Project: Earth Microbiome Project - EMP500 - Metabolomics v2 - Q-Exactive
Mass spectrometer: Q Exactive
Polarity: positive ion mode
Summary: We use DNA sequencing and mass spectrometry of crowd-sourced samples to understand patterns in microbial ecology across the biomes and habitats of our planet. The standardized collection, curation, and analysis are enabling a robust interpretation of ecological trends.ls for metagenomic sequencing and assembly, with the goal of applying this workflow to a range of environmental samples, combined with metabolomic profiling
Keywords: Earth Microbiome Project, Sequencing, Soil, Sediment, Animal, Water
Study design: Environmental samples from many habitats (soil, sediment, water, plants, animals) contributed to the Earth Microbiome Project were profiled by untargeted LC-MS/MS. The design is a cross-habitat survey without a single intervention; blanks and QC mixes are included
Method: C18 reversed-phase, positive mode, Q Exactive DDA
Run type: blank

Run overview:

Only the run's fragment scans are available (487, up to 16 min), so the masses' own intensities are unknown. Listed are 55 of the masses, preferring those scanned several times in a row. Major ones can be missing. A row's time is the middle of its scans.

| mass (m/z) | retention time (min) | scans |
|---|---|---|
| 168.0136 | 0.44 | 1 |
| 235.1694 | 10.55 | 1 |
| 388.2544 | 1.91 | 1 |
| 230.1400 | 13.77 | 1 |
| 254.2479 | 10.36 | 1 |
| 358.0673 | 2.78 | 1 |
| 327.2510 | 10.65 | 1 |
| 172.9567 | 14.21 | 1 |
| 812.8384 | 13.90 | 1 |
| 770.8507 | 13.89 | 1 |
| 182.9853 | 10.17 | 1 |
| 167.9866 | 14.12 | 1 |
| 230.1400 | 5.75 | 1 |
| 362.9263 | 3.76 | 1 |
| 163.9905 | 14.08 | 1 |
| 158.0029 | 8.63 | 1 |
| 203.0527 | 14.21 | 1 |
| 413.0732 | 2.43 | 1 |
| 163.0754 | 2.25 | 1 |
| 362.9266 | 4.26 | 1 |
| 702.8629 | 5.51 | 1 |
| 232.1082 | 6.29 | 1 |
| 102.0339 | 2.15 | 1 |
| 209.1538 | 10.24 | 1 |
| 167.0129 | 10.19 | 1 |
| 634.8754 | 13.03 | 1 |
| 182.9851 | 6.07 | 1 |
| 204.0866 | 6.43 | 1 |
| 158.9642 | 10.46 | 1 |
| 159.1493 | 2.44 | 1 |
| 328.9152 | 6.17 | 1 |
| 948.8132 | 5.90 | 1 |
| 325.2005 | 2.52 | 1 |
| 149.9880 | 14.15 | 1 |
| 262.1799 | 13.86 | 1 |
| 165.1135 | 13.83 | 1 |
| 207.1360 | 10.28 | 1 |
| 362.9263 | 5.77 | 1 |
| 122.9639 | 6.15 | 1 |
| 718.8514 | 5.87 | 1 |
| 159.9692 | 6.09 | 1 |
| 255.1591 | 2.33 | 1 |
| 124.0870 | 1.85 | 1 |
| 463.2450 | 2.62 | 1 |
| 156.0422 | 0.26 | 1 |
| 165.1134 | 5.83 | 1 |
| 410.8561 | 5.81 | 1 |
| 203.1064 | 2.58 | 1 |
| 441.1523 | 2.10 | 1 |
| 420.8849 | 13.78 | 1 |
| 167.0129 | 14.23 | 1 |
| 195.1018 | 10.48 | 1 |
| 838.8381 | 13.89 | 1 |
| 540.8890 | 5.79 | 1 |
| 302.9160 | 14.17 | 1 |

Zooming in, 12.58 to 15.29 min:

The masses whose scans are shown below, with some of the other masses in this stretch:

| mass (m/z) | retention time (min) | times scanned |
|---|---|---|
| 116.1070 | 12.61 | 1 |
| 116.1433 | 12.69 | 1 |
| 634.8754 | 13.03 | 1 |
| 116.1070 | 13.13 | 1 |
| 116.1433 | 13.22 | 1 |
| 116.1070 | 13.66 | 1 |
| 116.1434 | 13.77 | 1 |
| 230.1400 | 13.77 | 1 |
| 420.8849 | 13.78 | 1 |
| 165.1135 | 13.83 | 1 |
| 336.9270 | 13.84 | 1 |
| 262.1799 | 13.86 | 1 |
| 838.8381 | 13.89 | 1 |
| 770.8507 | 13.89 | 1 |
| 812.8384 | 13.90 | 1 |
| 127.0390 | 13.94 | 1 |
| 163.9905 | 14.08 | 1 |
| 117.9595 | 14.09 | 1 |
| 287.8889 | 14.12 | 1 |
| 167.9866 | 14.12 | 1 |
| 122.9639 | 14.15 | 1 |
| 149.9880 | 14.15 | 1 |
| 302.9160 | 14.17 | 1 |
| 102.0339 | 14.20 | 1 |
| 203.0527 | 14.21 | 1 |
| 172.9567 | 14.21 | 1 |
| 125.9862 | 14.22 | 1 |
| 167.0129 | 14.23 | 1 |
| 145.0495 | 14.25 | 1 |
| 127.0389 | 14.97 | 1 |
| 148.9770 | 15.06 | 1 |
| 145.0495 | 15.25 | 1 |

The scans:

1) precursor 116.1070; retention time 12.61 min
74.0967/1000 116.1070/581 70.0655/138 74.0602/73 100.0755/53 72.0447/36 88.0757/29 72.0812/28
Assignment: Composition C6H14NO+; not identified further. (p = 1.00).
Assigned peaks:
- 70.0655 = C4H8N+ (C2H6O lost)
- 74.0602 = C3H8NO+ (C3H6 lost)
- 74.0967 = C4H12N+ (C2H2O lost)
- 100.0755 = C5H10NO+ (CH4 lost)
- 116.1070 = C6H14NO+ (precursor)

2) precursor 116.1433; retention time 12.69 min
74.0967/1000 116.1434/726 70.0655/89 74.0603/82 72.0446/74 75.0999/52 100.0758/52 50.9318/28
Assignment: C7H18N+; most likely C7H17N as [M+H]+. No structure assigned. (p = 0.95). Class: Organonitrogen compounds.
Assigned peaks:
- 74.0967 = C4H12N+ (C3H6 lost)
- 116.1434 = C7H18N+ (precursor)

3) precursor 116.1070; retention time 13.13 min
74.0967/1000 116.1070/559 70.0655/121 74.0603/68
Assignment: Composition C6H14NO+; not identified further. (p = 1.00).
Assigned peaks:
- 70.0655 = C4H8N+ (C2H6O lost)
- 74.0603 = C3H8NO+ (C3H6 lost)
- 74.0967 = C4H12N+ (C2H2O lost)
- 116.1070 = C6H14NO+ (precursor)

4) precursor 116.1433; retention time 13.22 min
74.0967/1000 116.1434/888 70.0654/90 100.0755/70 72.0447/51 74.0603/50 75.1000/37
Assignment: C7H18N+; most likely C7H17N as [M+H]+. No structure assigned. (p = 0.96). Class: Organonitrogen compounds.
Assigned peaks:
- 74.0967 = C4H12N+ (C3H6 lost)
- 116.1434 = C7H18N+ (precursor)

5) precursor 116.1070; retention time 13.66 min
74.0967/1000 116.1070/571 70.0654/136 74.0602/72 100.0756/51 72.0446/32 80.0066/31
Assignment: Composition C6H14NO+; not identified further. (p = 1.00).
Assigned peaks:
- 70.0654 = C4H8N+ (C2H6O lost)
- 74.0602 = C3H8NO+ (C3H6 lost)
- 74.0967 = C4H12N+ (C2H2O lost)
- 100.0756 = C5H10NO+ (CH4 lost)
- 116.1070 = C6H14NO+ (precursor)

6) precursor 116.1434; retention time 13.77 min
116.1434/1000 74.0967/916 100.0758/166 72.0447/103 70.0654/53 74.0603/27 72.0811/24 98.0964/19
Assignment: C7H18N+; most likely C7H17N as [M+H]+. No structure assigned. (p = 0.95). Class: Organonitrogen compounds.
Assigned peaks:
- 74.0967 = C4H12N+ (C3H6 lost)
- 116.1434 = C7H18N+ (precursor)

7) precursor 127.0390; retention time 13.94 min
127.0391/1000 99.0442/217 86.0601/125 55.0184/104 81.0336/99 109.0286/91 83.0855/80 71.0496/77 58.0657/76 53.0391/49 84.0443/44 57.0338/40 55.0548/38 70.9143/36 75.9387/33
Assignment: Composition C6H7O3+; not identified further. (p = 1.00).
Assigned peaks:
- 53.0391 = C4H5+ (C2H2O3 lost)
- 55.0184 = C3H3O+ (C3H4O2 lost)
- 55.0548 = C4H7+ (C2O3 lost)
- 57.0338 = C3H5O+ (C3H2O2 lost)
- 71.0496 = C4H7O+ (C2O2 lost)
- 81.0336 = C5H5O+ (CH2O2 lost)
- 99.0442 = C5H7O2+ (CO lost)
- 109.0286 = C6H5O2+ (H2O lost)
- 127.0391 = C6H7O3+ (precursor)

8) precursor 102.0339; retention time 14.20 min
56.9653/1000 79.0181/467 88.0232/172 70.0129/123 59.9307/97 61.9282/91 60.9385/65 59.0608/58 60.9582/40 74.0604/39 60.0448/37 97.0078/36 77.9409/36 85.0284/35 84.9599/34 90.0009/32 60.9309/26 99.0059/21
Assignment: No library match. No formula scored well.

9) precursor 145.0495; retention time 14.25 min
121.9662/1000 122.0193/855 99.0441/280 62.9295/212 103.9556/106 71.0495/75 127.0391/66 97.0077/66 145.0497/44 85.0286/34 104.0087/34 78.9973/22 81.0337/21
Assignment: Composition C6H9O4+; not identified further. Much of the strong signal is not assigned to this ion.

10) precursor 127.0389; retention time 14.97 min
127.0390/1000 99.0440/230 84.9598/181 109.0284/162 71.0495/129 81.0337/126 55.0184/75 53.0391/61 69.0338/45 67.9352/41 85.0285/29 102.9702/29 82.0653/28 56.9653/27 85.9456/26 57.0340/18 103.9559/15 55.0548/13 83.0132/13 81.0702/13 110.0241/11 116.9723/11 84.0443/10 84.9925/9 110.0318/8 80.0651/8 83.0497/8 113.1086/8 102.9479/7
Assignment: Composition C6H7O3+; not identified further. (p = 1.00). Class: Pyrans.
Assigned peaks:
- 53.0391 = C4H5+ (C2H2O3 lost)
- 55.0184 = C3H3O+ (C3H4O2 lost)
- 55.0548 = C4H7+ (C2O3 lost)
- 57.0340 = C3H5O+ (C3H2O2 lost)
- 69.0338 = C4H5O+ (C2H2O2 lost)
- 71.0495 = C4H7O+ (C2O2 lost)
- 81.0337 = C5H5O+ (CH2O2 lost)
- 83.0132 = C4H3O2+ (C2H4O lost)
- 84.9925 = C3HO3+ (C3H6 lost)
- 85.0285 = C4H5O2+ (C2H2O lost)
- 99.0440 = C5H7O2+ (CO lost)
- 109.0284 = C6H5O2+ (H2O lost)
- 127.0390 = C6H7O3+ (precursor)

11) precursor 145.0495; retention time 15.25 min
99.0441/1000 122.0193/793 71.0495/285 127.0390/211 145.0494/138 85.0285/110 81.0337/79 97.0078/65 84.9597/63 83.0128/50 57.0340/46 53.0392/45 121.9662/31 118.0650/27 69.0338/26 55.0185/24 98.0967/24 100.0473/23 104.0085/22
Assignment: Composition C6H9O4+; not identified further. (p = 1.00).
Assigned peaks:
- 53.0392 = C4H5+ (C2H4O4 lost)
- 57.0340 = C3H5O+ (C3H4O3 lost)
- 71.0495 = C4H7O+ (C2H2O3 lost)
- 81.0337 = C5H5O+ (CH2O2 + H2O lost)
- 83.0128 = C4H3O2+ (C2H6O2 lost)
- 85.0285 = C4H5O2+ (C2H4O2 lost)
- 99.0441 = C5H7O2+ (CH2O2 lost)
- 127.0390 = C6H7O3+ (H2O lost)
- 145.0494 = C6H9O4+ (precursor)

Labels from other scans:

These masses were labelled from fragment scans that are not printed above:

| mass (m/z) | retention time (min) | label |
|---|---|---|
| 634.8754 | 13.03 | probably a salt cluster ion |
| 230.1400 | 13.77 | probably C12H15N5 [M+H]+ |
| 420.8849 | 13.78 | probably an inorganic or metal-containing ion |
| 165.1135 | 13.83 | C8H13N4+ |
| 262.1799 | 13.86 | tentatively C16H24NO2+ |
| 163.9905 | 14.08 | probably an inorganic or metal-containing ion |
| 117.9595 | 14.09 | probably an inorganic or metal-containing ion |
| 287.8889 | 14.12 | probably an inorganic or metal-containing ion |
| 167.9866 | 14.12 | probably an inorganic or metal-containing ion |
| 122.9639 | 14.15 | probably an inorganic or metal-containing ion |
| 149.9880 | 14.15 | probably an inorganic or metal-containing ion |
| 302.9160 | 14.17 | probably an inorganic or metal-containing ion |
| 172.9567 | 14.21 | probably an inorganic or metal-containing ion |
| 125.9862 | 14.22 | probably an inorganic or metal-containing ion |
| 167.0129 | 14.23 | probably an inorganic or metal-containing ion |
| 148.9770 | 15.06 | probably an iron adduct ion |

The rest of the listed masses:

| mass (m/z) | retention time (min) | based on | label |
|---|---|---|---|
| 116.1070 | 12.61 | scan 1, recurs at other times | C6H14NO+ (perhaps background, or a peak's tail) |
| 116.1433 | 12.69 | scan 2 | probably C7H17N [M+H]+ |
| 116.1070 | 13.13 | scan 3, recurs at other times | C6H14NO+ (perhaps background, or a peak's tail) |
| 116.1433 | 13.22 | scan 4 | probably C7H17N [M+H]+ |
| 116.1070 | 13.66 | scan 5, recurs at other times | C6H14NO+ (perhaps background, or a peak's tail) |
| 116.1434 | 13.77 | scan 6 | probably C7H17N [M+H]+ |
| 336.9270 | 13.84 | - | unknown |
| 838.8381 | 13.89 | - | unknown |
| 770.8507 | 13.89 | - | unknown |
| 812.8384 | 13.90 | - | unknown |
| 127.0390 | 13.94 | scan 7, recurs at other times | C6H7O3+ (perhaps background, or a peak's tail) |
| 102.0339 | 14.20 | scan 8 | unknown |
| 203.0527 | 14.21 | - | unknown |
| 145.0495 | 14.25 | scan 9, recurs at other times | probably C6H9O4+ (the spectrum may be mixed) (perhaps background, or a peak's tail) |
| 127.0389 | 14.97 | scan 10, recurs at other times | C6H7O3+ (perhaps background, or a peak's tail) |
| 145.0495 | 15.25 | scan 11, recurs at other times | C6H9O4+ (perhaps background, or a peak's tail) |